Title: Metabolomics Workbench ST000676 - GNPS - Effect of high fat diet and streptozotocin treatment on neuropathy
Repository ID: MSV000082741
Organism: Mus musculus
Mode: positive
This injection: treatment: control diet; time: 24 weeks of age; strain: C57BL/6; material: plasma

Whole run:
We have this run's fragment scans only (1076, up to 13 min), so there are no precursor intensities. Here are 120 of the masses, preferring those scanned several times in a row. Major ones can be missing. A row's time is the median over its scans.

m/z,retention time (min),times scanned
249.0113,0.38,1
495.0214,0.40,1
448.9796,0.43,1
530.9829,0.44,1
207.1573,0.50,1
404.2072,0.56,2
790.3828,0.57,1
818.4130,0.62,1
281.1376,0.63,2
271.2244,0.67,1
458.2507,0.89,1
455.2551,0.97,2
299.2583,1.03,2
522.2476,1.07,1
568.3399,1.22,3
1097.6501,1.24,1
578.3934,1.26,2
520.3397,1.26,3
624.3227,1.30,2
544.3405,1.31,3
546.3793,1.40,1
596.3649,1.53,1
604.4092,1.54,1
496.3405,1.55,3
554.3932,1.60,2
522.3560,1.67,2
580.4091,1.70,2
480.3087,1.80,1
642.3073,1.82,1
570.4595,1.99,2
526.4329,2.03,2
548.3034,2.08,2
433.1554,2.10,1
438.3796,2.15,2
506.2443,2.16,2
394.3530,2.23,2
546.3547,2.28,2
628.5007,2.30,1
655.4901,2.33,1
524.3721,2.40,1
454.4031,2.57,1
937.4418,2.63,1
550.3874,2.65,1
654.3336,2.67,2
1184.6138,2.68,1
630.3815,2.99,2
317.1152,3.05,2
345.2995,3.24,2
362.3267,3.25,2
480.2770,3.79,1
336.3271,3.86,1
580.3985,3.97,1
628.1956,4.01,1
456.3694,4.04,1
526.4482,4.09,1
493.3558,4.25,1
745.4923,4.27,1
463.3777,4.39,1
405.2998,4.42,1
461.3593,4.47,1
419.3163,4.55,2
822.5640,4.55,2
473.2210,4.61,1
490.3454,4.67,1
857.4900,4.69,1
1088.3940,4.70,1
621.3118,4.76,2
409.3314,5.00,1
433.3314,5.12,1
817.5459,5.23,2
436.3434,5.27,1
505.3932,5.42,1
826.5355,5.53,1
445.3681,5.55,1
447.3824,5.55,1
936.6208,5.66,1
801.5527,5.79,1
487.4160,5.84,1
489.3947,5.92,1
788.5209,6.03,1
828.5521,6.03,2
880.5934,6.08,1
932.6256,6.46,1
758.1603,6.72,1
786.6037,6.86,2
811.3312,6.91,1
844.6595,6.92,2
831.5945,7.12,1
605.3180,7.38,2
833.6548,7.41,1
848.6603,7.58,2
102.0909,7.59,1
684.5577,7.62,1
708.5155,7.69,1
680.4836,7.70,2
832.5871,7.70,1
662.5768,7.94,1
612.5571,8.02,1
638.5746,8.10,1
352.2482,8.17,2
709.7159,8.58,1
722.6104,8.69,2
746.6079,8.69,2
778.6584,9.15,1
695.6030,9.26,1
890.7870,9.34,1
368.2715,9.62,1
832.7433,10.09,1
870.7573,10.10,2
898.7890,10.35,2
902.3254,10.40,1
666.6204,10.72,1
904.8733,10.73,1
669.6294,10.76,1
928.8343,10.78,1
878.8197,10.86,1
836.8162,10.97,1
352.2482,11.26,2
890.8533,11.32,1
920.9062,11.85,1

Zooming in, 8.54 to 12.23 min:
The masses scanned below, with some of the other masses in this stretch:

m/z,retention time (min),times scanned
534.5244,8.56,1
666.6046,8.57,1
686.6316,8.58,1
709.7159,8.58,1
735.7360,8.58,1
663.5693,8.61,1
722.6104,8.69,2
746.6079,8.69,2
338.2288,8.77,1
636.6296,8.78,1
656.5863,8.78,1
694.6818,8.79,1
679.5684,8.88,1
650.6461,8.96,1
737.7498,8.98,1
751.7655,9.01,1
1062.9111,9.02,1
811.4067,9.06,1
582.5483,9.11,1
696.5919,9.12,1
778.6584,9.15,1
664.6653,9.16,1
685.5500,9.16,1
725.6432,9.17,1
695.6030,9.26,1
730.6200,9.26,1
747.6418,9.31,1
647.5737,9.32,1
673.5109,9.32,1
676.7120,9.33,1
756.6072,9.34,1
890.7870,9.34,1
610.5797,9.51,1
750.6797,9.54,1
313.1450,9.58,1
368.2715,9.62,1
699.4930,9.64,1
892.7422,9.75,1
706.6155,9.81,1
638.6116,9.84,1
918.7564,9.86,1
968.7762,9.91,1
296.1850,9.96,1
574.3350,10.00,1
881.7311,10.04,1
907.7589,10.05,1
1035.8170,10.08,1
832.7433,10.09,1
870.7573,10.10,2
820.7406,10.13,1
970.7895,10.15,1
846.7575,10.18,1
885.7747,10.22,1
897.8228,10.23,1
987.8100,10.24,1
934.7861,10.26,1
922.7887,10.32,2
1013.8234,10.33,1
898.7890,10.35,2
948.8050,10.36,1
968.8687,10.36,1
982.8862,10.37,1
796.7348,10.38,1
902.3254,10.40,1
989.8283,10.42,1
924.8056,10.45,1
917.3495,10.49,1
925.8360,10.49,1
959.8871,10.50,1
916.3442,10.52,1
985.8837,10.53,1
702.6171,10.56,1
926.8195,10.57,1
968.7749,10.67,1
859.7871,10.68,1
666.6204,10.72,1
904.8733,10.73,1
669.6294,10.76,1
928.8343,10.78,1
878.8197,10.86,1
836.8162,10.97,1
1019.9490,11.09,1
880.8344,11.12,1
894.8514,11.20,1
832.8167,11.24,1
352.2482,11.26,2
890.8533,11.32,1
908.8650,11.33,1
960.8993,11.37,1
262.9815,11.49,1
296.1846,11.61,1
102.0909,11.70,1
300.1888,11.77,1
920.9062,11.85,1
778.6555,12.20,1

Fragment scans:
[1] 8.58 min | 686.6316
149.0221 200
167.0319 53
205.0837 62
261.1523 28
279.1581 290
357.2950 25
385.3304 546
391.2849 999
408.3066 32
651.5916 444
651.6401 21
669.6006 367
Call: Losses from the precursor: NH3 to 669.6006, H2O + NH3 to 651.5916.

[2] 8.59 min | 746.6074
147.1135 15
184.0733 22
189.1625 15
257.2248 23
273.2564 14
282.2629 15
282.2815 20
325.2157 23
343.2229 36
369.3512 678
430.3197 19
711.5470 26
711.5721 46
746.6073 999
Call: Probably CE 22:6;O2, C49H76O4, as [M+NH4]+.
Fragment ions: 369.3512 C27H45+ | 711.5721 C49H75O3+ (H2O + NH3 lost) | 746.6073 precursor

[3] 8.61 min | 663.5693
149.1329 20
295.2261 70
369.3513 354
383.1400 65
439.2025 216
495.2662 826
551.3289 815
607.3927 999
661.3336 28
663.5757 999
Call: Ion formula C45H75O3+; adduct and structure open. A better scan would help confirm this.

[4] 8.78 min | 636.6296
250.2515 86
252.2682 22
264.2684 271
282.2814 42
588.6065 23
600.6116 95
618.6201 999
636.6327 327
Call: A weak lead: Cer 41:1;O2, C41H81NO3, [M+H]+.
Fragment ions: 250.2515 C17H32N+ | 264.2684 C18H34N+ | 600.6116 C41H78NO+ (2 H2O lost) | 618.6201 C41H80NO2+ (H2O lost) | 636.6327 precursor

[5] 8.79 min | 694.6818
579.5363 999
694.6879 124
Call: Likely inorganic or metal-containing ion.

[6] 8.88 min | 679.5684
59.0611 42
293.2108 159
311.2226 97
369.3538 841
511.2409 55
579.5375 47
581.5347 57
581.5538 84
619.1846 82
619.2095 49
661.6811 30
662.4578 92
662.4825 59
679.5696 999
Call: Ion formula probably C45H75O4+. Likely class: Steroids and steroid derivatives. A better scan would help confirm this.
Fragment ions: 293.2108 C18H29O3+ | 311.2226 C18H31O4+ | 369.3538 C27H45+ | 579.5375 C37H71O4+ | 679.5696 precursor

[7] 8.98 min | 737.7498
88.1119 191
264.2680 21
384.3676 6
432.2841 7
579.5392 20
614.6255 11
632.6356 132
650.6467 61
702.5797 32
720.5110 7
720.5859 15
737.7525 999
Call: Small ions: 88.1119 C5H14N+. Candidate ion formulas, none certain: C47H97N2O3+, score 0.24.

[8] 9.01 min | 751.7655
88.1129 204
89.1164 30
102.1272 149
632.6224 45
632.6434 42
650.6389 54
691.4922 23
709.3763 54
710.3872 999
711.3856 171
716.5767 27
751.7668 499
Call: Small ions: 102.1272 C6H16N+, 88.1129 C5H14N+.

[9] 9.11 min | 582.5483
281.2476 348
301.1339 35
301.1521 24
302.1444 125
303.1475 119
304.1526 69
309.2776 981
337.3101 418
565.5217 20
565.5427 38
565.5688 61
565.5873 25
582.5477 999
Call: Likely formula C36H68O4 ([M+NH4]+, ion C36H72NO4+).
Fragment ions: 281.2476 C18H33O2+ | 309.2776 C20H37O2+ | 337.3101 C22H41O2+ | 582.5477 precursor

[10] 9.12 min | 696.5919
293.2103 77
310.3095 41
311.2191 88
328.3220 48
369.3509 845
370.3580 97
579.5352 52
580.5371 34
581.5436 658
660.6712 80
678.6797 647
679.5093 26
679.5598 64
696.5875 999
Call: Ion formula C45H78NO4+; adduct and structure open. A better scan would help confirm this.

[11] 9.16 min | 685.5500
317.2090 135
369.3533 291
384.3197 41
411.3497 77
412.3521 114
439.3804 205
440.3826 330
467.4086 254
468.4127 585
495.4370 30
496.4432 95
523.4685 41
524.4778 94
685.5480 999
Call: Ion formula probably C45H74NaO3+. Another ion of the same compound would help confirm this.

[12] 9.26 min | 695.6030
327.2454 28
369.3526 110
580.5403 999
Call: Likely inorganic or metal-containing ion.

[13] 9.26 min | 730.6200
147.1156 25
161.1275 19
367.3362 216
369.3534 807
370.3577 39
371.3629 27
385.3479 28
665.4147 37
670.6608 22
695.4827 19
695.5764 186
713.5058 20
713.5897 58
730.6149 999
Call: A weak lead: CE 22:6;O, C49H76O3, [M+NH4]+.
Fragment ions: 367.3362 C27H43+ | 369.3534 C27H45+ | 695.5764 C49H75O2+ (H2O + NH3 lost) | 713.5897 C49H77O3+ (NH3 lost) | 730.6149 precursor

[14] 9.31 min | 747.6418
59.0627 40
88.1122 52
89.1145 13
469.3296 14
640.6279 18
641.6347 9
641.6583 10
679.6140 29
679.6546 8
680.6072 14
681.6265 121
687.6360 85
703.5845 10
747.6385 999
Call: Ion formula probably C49H83N2O3+. Another ion of the same compound would help confirm this.
Fragment ions: 88.1122 C5H14N+ | 640.6279 C43H80N2O+• | 679.6140 C45H79N2O2+ (C4H4O lost) | 681.6265 C45H81N2O2+ (C4H2O lost) | 747.6385 precursor

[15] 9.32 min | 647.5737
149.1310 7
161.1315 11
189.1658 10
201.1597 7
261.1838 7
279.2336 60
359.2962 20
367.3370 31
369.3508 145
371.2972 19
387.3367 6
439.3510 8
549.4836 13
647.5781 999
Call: A weak lead: CE 18:3, C45H74O2, [M+H]+.
Fragment ions: 161.1315 C12H17+ | 261.1838 C17H25O2+ | 279.2336 C18H31O2+ | 359.2962 C24H39O2+ | 367.3370 C27H43+ | 369.3508 C27H45+ | 647.5781 precursor

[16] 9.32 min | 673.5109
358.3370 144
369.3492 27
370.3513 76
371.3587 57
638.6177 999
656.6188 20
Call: Likely inorganic or metal-containing ion.

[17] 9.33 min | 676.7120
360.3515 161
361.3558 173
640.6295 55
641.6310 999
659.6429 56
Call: Likely inorganic or metal-containing ion.

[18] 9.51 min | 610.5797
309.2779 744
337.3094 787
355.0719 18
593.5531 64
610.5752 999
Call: Ion formula probably C38H76NO4+.
Fragment ions: 309.2779 C20H37O2+ | 337.3094 C22H41O2+ | 593.5531 C38H73O4+ (NH3 lost) | 610.5752 precursor

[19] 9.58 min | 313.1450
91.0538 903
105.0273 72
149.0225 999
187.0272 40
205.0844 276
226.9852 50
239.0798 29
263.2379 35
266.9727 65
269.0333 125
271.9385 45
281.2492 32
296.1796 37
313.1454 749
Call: Ion formula probably C19H21O4+. The call may need more than this one scan.
Fragment ions: 91.0538 C7H7+ | 149.0225 C8H5O3+ | 205.0844 C12H13O3+ | 313.1454 precursor
Possible structures for C19H20O4 [M+H]+ (probability): Benzyl butyl phthalate, CCCCOC(=O)c1ccccc1C(=O)OCc1ccccc1: 0.48 | something else: 0.52

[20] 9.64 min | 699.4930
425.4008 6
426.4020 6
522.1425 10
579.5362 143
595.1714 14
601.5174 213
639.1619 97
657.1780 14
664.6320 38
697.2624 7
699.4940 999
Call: Likely formula C37H73O8P ([M+Na]+, ion C37H73NaO8P+).

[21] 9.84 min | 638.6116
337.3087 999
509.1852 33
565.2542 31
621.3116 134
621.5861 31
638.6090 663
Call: Ion formula probably C40H80NO4+.
Fragment ions: 337.3087 C22H41O2+ | 638.6090 precursor

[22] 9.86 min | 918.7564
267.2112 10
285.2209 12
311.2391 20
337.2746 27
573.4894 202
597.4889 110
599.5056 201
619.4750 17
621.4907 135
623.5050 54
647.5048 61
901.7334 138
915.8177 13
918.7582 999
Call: Ion formula C59H100NO6+; adduct and structure open. Likely class: Glycerolipids.
Fragment ions: 267.2112 C20H27+ | 285.2209 C20H29O+ | 337.2746 C21H37O3+ | 573.4894 C37H65O4+ | 597.4889 C39H65O4+ | 619.4750 C41H63O4+ | 621.4907 C41H65O4+ | 623.5050 C41H67O4+ | 647.5048 C43H67O4+ | 901.7334 C59H97O6+ (NH3 lost) | 918.7582 precursor

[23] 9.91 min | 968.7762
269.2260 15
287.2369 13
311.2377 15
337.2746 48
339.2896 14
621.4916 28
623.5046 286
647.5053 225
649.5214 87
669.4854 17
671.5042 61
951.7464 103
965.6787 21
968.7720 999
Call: Ion formula C63H102NO6+; adduct and structure open. Likely class: Glycerolipids.
Fragment ions: 269.2260 C20H29+ | 287.2369 C20H31O+ | 311.2377 C22H31O+ | 337.2746 C21H37O3+ | 339.2896 C21H39O3+ | 623.5046 C41H67O4+ | 669.4854 C45H65O4+ | 671.5042 C45H67O4+ | 951.7464 C63H99O6+ (NH3 lost) | 968.7720 precursor

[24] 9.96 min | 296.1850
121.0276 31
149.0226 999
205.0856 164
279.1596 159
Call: Likely Dibutyl phthalate, CCCCOC(=O)c1ccccc1C(=O)OCCCC or a close isomer (C16H22O4, [M+NH4]+). Likely class: Benzene and substituted derivatives.
Fragment ions: 149.0226 C8H5O3+ | 279.1596 C16H23O4+ (NH3 lost)
Possible structures for C16H22O4 [M+NH4]+ (probability): Dibutyl phthalate, CCCCOC(=O)c1ccccc1C(=O)OCCCC: 0.45 | Diisobutyl phthalate, CC(C)COC(=O)c1ccccc1C(=O)OCC(C)C: 0.03 | something else: 0.52

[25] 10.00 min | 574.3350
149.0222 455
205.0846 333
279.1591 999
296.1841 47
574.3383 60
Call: Appears at about the same time as scan 24, and the two masses fit one molecule, C16H22O4, as [M+NH4]+ there and [2M+NH4]+ here. Tentatively Dibutyl phthalate, CCCCOC(=O)c1ccccc1C(=O)OCCCC or a related isomer (C16H22O4, [2M+NH4]+). Another ion of the same compound would help confirm this.
Fragment ions: 149.0222 C8H5O3+ | 205.0846 C12H13O3+ | 279.1591 C16H23O4+ | 296.1841 C16H26NO4+ | 574.3383 precursor

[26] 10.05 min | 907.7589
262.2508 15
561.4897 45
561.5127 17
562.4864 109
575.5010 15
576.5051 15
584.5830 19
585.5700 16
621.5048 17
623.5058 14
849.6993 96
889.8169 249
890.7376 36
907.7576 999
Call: Ion formula C58H100NO6+; adduct and structure open. Likely class: Glycerolipids. The selected precursor is its M+1 isotope peak.

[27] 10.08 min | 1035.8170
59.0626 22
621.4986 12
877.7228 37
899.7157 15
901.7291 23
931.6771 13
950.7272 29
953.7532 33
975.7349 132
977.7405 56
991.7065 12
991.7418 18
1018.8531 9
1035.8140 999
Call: Ion formula probably C67H107N2O6+. Another ion of the same compound would help confirm this.
Fragment ions: 950.7272 C62H96NO6+ (C5H11N lost) | 975.7349 C65H99O6+ (C2H8N2 lost) | 977.7405 C63H97N2O6+ (C4H10 lost) | 991.7418 C64H99N2O6+ (C3H8 lost) | 1035.8140 precursor

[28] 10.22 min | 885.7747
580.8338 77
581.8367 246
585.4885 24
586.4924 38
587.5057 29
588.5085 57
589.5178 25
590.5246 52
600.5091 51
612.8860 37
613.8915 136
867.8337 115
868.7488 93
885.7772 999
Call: Ion formula probably C56H102NO6+. The selected precursor is its M+1 isotope peak.

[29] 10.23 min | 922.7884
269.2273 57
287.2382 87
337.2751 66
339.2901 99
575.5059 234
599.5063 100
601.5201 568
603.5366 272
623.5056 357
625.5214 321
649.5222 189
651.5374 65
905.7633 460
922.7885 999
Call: Ion formula C59H104NO6+; adduct and structure open. Likely class: Glycerolipids.
Fragment ions: 269.2273 C20H29+ | 287.2382 C20H31O+ | 337.2751 C21H37O3+ | 339.2901 C21H39O3+ | 599.5063 C39H67O4+ | 601.5201 C39H69O4+ | 623.5056 C41H67O4+ | 625.5214 C41H69O4+ | 649.5222 C43H69O4+ | 651.5374 C43H71O4+ | 905.7633 C59H101O6+ (NH3 lost) | 922.7885 precursor

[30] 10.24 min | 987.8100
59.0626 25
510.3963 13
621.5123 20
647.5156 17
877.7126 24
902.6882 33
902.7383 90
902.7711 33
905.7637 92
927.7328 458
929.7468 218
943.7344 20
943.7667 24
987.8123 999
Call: A weak lead: PS O-50:2, C56H108NO9P, [M+NH4]+. A better scan would help confirm this.
Fragment ions: 621.5123 C38H69O6+ | 902.7383 C55H101NO6P+ | 905.7637 C51H106N2O8P+ (C5H6O lost) | 927.7328 C53H102NO9P+• | 943.7667 C55H108O9P+ (CH4N2 lost) | 987.8123 precursor

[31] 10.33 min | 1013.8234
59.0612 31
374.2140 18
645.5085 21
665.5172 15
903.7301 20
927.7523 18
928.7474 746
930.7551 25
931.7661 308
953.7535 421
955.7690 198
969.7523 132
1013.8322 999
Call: Ion formula probably C65H109N2O6+. Another ion of the same compound would help confirm this.
Fragment ions: 59.0612 C2H7N2+ | 928.7474 C64H98NO3+ | 931.7661 C63H99N2O3+ | 953.7535 C63H101O6+ (C2H8N2 lost) | 955.7690 C63H103O6+ (C2H6N2 lost) | 1013.8322 precursor

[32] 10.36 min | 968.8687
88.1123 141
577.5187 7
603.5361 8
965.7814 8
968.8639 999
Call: Ion formula probably C62H114NO6+.
Fragment ions: 577.5187 C37H69O4+ | 603.5361 C39H71O4+ | 968.8639 precursor

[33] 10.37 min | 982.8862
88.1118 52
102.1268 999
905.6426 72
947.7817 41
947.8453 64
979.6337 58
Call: Ion formula C63H116NO6+; adduct and structure open. Likely class: Glycerolipids. A better scan would help confirm this.
Fragment ions: 947.8453 C63H111O5+ (H2O + NH3 lost)

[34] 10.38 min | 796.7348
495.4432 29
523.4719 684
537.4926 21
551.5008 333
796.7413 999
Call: Likely formula C49H94O6 ([M+NH4]+, ion C49H98NO6+). Likely class: Glycerolipids.
Fragment ions: 495.4432 C31H59O4+ | 523.4719 C33H63O4+ | 551.5008 C35H67O4+ | 796.7413 precursor

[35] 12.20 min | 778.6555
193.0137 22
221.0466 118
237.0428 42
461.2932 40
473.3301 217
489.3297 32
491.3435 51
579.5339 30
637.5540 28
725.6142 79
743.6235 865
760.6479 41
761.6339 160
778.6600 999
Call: Ion formula probably C47H88NO7+. The call may need more than this one scan.

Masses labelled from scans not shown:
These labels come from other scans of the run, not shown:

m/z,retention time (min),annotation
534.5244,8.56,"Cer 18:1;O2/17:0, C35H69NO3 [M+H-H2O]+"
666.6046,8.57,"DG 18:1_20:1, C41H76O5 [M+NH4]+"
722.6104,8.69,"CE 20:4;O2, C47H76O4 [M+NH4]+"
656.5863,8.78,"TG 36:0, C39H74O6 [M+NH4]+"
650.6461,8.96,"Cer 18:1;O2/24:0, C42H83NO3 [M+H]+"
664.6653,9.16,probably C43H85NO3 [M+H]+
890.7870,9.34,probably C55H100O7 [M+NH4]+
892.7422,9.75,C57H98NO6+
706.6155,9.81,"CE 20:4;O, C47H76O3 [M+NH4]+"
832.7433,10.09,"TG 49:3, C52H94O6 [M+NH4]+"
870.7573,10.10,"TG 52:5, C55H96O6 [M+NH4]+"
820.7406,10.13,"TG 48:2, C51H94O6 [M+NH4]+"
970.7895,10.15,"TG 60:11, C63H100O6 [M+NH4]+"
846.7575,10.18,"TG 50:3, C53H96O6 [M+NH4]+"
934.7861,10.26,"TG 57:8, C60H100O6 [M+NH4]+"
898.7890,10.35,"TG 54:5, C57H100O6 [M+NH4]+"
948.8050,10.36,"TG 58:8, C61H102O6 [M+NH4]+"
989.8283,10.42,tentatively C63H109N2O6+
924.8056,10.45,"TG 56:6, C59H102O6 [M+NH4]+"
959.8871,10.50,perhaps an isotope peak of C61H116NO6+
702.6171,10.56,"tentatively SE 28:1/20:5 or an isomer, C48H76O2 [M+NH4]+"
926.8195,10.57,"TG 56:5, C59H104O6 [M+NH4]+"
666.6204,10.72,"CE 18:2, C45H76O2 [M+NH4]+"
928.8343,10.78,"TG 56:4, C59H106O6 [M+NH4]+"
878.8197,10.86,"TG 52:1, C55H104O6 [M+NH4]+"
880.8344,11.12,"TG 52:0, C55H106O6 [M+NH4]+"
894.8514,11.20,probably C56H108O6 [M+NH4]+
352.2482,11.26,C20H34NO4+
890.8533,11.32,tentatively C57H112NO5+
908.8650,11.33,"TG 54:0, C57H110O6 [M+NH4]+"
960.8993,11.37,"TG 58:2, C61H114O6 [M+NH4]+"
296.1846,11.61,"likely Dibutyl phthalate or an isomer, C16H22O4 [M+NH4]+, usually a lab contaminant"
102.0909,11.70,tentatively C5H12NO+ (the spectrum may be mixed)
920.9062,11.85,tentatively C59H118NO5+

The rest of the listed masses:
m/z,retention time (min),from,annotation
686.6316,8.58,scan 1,unknown
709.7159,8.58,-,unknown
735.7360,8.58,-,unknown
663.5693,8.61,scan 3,probably C45H75O3+
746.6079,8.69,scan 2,"likely CE 22:6;O2, C49H76O4 [M+NH4]+"
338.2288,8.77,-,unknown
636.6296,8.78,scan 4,"tentatively Cer 41:1;O2, C41H81NO3 [M+H]+"
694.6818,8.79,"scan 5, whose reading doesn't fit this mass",unknown
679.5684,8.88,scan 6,tentatively C45H75O4+
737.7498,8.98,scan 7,unknown
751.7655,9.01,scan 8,unknown
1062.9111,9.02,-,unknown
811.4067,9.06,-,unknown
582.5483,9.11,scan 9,probably C36H68O4 [M+NH4]+
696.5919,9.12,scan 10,probably C45H78NO4+
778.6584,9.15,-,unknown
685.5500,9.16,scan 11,tentatively C45H74NaO3+
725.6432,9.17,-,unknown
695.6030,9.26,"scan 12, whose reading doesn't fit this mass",unknown
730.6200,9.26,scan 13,"tentatively CE 22:6;O, C49H76O3 [M+NH4]+"
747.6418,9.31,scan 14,tentatively C49H83N2O3+
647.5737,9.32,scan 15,"tentatively CE 18:3, C45H74O2 [M+H]+"
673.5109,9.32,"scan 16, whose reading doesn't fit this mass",unknown
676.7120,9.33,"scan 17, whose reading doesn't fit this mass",unknown
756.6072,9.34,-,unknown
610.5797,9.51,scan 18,tentatively C38H76NO4+
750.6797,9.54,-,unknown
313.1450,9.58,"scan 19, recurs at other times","tentatively C19H21O4+ (perhaps background, or a peak's tail)"
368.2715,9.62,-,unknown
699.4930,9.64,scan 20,probably C37H73O8P [M+Na]+
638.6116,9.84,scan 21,tentatively C40H80NO4+
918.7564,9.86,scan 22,C59H100NO6+
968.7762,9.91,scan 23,C63H102NO6+
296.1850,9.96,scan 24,"likely Dibutyl phthalate or an isomer, C16H22O4 [M+NH4]+, usually a lab contaminant"
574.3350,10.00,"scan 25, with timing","probably [2M+NH4]+ of the molecule that gives 296.1850 (likely Dibutyl phthalate or an isomer), usually a lab contaminant"
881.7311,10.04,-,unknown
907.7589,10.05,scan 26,perhaps an isotope peak of C58H100NO6+
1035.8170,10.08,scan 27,tentatively C67H107N2O6+
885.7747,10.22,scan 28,perhaps an isotope peak of C56H102NO6+
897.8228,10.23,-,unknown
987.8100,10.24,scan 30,"tentatively PS O-50:2, C56H108NO9P [M+NH4]+"
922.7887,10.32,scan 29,C59H104NO6+
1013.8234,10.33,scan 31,tentatively C65H109N2O6+
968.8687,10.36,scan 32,tentatively C62H114NO6+
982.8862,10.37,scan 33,probably C63H116NO6+
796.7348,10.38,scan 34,probably C49H94O6 [M+NH4]+
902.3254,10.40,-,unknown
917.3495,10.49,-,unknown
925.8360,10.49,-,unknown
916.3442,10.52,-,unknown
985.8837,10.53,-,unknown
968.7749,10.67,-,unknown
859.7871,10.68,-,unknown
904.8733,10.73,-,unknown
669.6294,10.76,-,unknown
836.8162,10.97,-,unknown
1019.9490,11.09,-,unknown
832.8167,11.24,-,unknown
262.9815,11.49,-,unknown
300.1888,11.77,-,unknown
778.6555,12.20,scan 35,tentatively C47H88NO7+

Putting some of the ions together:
- At 9.96 min, 2 masses probably come from one molecule, likely Dibutyl phthalate or an isomer (C16H22O4), usually a lab contaminant: 296.1850 [M+NH4]+ and 574.3350 [2M+NH4]+.